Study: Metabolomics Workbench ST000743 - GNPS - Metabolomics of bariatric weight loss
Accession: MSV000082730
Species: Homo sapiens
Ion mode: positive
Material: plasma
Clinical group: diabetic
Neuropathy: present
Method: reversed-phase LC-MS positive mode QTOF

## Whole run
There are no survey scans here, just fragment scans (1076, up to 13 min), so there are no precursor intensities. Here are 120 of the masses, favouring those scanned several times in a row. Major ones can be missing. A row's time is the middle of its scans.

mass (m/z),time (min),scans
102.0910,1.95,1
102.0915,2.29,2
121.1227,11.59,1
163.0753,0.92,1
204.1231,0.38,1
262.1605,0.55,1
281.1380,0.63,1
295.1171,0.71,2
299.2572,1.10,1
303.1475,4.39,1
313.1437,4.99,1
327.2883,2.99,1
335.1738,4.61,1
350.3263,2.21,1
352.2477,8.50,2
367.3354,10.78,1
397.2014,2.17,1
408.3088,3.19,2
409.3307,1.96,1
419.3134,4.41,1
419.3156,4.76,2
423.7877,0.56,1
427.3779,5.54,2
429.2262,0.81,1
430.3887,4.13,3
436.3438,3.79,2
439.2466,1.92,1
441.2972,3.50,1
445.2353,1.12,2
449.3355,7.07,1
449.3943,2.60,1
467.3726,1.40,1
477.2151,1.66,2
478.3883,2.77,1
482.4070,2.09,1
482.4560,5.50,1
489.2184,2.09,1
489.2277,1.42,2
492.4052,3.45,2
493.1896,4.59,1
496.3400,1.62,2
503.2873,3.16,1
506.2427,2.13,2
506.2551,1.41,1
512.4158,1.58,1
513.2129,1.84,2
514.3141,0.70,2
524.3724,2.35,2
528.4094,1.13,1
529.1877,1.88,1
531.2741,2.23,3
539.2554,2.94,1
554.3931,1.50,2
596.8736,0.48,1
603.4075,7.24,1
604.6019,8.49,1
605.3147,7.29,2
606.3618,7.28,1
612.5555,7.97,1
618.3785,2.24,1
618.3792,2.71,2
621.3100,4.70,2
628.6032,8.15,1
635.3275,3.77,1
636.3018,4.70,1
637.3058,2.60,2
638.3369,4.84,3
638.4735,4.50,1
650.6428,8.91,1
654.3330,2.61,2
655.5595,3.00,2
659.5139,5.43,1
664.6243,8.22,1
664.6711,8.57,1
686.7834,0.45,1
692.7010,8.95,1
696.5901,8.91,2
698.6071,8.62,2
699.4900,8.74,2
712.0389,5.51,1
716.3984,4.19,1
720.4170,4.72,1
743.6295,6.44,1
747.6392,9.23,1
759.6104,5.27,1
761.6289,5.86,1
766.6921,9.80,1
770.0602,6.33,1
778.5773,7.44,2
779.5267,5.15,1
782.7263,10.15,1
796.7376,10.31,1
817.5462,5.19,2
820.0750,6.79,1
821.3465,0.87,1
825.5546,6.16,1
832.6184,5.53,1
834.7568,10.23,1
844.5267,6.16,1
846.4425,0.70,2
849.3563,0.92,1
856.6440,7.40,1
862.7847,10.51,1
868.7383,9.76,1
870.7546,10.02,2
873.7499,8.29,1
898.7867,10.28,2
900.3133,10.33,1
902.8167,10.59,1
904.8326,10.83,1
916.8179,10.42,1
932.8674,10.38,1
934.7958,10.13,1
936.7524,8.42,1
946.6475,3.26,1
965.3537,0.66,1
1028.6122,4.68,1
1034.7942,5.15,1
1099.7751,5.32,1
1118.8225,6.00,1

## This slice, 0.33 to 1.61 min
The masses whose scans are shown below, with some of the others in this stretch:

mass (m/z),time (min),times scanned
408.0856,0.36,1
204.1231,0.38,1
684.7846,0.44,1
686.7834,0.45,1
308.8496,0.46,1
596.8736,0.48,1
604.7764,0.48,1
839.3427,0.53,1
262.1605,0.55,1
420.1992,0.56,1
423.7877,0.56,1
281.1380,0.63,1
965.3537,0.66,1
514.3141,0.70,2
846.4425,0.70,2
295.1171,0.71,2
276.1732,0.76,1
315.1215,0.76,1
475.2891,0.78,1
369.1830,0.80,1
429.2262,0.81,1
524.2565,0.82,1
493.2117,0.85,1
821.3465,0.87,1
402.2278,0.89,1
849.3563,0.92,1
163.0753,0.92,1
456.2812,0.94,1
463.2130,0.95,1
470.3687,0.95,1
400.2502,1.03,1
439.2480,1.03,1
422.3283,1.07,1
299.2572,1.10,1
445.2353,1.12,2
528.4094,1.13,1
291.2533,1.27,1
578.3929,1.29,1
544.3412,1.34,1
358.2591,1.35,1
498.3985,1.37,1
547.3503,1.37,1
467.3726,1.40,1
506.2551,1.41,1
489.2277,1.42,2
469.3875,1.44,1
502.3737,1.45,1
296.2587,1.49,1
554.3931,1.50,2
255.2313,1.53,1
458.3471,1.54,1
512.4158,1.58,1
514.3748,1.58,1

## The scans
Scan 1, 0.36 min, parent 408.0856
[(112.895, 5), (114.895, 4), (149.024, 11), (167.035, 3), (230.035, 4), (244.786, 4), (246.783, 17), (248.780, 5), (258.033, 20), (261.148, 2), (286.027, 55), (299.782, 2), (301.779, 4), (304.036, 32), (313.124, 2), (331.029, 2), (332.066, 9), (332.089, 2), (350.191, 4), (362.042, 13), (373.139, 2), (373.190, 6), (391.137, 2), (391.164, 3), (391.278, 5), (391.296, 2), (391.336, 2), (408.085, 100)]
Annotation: [M+H]+ of C19H18ClNO7, probably CCOC(=O)c1c(COCC(=O)O)nc(C)c(C(=O)O)c1-c1ccccc1Cl.
Assigned peaks: 408.085 C19H19ClNO7+ precursor | 362.042 C17H13ClNO6+ (loss of C2H6O) | 332.066 C17H15ClNO4+ (loss of C2H4O3) | 304.036 C15H11ClNO4+ | 286.027 C15H9ClNO3+ | 258.033 C14H9ClNO2+ | 230.035 C13H9ClNO+ | 149.024 C8H5O3+
Structure candidates for C19H18ClNO7 [M+H]+, most likely first: CCOC(=O)c1c(COCC(=O)O)nc(C)c(C(=O)O)c1-c1ccccc1Cl, p=0.70 | none of these, p=0.30

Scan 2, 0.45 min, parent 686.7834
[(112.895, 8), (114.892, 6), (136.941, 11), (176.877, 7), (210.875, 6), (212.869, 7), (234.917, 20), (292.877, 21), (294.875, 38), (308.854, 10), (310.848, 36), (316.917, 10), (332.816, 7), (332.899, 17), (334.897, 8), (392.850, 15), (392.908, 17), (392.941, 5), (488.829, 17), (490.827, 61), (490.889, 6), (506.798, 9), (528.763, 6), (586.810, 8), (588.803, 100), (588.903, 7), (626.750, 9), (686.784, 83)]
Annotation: Reads as inorganic or metal-containing ion.

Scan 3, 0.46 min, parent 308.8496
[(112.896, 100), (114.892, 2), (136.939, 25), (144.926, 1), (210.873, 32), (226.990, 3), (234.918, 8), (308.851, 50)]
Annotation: Reads as inorganic or metal-containing ion.

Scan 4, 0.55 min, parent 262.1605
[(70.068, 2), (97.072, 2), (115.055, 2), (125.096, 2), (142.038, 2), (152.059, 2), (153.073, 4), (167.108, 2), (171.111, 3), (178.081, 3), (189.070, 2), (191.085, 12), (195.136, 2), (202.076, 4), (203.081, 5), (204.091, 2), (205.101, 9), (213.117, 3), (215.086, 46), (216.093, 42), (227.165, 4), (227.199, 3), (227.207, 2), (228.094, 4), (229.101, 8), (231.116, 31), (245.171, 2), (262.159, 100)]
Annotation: Fragments with one fitting formula: 115.055 C9H7+. Ranked ion formulas (unconfirmed): C19H20N+, score 0.38.

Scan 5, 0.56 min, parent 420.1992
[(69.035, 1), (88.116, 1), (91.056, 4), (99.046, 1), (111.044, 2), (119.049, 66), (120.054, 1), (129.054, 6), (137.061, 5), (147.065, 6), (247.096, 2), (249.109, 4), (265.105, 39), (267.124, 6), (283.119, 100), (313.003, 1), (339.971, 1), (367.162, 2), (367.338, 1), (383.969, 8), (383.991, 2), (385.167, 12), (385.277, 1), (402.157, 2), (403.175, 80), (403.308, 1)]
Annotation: Ranked ion formulas (unconfirmed): C22H30NO7+, score 0.22.

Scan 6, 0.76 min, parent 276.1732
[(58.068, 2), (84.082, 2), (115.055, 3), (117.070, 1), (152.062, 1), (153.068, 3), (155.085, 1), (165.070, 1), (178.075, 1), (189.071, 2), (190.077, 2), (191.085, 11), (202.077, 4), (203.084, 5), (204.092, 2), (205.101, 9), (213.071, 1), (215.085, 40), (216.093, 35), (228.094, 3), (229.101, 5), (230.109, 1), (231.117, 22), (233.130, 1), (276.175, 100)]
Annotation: Composition C20H22N+; not identified further.
Assigned peaks: 276.175 C20H22N+ precursor | 231.117 C18H15+ (loss of C2H7N) | 216.093 C17H12+• | 205.101 C16H13+ (loss of C4H9N) | 203.084 C16H11+ (loss of C4H11N) | 191.085 C15H11+ (loss of C5H11N) | 189.071 C15H9+ (loss of C5H13N) | 115.055 C9H7+

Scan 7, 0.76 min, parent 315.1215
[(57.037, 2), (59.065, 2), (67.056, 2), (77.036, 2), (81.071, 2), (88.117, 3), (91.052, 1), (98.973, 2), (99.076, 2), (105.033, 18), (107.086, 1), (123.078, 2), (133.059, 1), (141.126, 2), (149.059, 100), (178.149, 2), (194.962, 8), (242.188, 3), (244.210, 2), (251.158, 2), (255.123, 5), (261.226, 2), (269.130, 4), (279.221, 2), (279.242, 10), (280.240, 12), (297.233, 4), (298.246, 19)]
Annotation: Ranked ion formulas (unconfirmed): C18H19O5+, score 0.24.

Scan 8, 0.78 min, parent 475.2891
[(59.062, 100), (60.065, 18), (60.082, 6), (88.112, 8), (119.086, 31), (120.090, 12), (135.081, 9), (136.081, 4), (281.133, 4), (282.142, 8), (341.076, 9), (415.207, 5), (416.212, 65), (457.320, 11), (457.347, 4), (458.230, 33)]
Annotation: Fragments with one fitting formula: 135.081 C9H11O+, 119.086 C9H11+, 88.112 C5H14N+.

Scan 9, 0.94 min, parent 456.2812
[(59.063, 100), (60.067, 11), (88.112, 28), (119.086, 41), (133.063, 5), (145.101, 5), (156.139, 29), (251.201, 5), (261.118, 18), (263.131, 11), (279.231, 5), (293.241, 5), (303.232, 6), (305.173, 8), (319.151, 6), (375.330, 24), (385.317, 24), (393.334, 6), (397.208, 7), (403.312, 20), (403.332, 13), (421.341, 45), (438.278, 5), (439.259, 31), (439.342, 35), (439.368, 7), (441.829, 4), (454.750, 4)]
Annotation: Fragments with one fitting formula: 156.139 C9H18NO+, 119.086 C9H11+, 88.112 C5H14N+.

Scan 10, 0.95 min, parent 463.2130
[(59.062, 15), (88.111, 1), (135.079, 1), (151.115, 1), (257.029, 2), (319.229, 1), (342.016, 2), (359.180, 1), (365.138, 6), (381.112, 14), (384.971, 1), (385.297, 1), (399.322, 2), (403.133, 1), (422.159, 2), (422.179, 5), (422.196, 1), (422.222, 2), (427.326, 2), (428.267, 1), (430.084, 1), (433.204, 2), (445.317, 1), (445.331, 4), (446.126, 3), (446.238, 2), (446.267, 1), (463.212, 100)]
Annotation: Precursor loses CH2O to 433.204. Fragments with one fitting formula: 88.111 C5H14N+.

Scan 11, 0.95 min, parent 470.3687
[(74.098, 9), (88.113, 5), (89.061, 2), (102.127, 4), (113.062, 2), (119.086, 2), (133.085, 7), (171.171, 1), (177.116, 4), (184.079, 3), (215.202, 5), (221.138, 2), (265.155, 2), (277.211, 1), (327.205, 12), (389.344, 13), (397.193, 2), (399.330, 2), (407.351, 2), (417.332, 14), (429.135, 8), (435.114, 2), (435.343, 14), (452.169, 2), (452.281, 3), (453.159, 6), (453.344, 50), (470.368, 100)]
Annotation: Precursor loses NH3 to 453.344. Fragments with one fitting formula: 102.127 C6H16N+, 88.113 C5H14N+.

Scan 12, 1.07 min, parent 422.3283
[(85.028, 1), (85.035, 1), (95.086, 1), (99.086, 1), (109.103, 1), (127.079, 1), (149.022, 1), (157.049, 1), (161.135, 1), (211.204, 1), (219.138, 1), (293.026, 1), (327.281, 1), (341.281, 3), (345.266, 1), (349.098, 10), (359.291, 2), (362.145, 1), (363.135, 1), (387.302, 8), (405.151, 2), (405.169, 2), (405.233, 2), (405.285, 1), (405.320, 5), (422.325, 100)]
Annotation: Fragments with one fitting formula: 95.086 C7H11+, 85.028 C4H5O2+.

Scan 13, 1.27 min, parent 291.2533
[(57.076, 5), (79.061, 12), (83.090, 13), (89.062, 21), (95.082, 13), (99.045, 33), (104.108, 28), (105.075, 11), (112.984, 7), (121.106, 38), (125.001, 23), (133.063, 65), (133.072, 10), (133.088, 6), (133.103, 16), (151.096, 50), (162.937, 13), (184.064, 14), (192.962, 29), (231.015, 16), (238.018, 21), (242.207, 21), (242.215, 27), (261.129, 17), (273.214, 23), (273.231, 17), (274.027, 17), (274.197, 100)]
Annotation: No confident match or formula.

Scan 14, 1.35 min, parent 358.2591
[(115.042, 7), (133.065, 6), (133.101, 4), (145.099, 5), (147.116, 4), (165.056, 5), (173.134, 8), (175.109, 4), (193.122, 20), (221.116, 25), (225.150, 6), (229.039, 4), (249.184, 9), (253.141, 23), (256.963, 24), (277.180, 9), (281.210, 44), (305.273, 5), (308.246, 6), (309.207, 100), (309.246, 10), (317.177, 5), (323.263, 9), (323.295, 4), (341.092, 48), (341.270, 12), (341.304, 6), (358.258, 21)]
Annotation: Ion formula probably C19H36NO5+.
Assigned peaks: 358.258 C19H36NO5+ precursor | 309.207 C18H29O4+ | 281.210 C17H29O3+ (loss of C2H7NO2) | 277.180 C17H25O3+ | 249.184 C16H25O2+ | 225.150 C13H21O3+ | 193.122 C12H17O2+ | 147.116 C11H15+ | 133.065 C9H9O+

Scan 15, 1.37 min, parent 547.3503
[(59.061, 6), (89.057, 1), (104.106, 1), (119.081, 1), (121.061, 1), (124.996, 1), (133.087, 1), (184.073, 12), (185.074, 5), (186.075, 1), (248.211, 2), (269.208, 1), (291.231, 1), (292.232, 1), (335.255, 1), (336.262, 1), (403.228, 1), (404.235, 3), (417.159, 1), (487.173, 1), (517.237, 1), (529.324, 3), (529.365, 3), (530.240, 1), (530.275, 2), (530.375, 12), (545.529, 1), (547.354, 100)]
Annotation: Fragments with one fitting formula: 104.106 C5H14NO+, 59.061 C2H7N2+.

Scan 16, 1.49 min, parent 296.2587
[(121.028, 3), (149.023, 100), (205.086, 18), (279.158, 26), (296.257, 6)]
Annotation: Ion formula probably C18H34NO2+. Another ion of the same compound would help confirm this. Some main peaks are unassigned, so the spectrum may be mixed.

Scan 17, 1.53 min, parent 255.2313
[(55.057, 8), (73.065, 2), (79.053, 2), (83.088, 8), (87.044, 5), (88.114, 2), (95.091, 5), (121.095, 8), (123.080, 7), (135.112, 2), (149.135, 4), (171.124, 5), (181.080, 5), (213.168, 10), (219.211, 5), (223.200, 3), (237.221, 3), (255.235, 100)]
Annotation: Precursor loses H2O to 237.221, 2 H2O to 219.211. Fragments with one fitting formula: 87.044 C4H7O2+.

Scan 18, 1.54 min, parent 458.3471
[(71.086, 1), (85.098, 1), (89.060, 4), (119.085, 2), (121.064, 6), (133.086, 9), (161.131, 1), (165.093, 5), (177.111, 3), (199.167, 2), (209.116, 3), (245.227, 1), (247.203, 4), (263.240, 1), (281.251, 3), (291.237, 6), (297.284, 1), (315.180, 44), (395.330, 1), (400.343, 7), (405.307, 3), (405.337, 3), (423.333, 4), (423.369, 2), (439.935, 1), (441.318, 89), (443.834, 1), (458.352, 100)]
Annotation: Precursor loses NH3 to 441.318. Ranked ion formulas (unconfirmed): C25H48NO6+, score 0.88. If right, neutral C25H44O6, [M+NH4]+. Under C25H48NO6+: assigned ions: 441.318 C25H45O6+, 400.343 C23H46NO4+, 315.180 C16H27O6+, 121.064 C8H9O+.

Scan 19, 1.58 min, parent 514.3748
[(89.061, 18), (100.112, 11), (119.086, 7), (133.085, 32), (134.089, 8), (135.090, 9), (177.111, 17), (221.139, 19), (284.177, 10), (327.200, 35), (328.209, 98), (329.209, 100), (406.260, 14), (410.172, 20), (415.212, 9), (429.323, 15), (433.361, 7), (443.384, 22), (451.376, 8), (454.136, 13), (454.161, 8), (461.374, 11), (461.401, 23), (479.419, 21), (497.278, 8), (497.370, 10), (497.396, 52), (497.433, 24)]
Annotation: Fragments with one fitting formula: 119.086 C9H11+, 100.112 C6H14N+, 89.061 C4H9O2+.

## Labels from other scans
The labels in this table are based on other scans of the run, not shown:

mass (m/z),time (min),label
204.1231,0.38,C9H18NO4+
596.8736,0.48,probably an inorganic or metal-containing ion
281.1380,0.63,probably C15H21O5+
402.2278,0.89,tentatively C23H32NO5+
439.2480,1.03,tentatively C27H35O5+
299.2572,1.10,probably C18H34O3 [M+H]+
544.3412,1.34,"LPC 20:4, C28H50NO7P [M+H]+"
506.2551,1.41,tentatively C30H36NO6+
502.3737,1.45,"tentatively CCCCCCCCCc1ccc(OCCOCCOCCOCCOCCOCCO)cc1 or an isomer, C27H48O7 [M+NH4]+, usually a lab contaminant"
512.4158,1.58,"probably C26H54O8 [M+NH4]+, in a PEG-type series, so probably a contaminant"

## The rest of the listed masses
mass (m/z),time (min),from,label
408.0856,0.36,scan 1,"likely CCOC(=O)c1c(COCC(=O)O)nc(C)c(C(=O)O)c1-c1ccccc1Cl, C19H18ClNO7 [M+H]+"
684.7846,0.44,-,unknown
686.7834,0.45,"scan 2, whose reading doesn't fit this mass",unknown
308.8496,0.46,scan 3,probably an inorganic or metal-containing ion
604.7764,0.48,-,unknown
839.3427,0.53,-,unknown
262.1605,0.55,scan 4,unknown
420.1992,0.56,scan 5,unknown
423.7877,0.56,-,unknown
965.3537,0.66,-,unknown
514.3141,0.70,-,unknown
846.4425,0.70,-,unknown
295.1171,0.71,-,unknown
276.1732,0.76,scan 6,C20H22N+
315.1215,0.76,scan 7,unknown
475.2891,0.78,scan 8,unknown
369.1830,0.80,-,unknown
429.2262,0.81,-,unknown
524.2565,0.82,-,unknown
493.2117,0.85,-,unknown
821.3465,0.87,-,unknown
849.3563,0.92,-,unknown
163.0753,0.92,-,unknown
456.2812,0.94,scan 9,unknown
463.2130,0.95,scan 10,unknown
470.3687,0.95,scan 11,unknown
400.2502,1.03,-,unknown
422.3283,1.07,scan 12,unknown
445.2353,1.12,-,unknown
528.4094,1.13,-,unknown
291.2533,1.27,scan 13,unknown
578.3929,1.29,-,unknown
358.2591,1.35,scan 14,tentatively C19H36NO5+
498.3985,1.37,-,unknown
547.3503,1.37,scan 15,unknown
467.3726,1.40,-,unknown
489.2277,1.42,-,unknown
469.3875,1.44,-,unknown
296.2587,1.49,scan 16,tentatively C18H34NO2+ (the spectrum may be mixed)
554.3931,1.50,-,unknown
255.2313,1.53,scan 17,unknown
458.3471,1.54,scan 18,unknown
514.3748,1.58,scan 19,unknown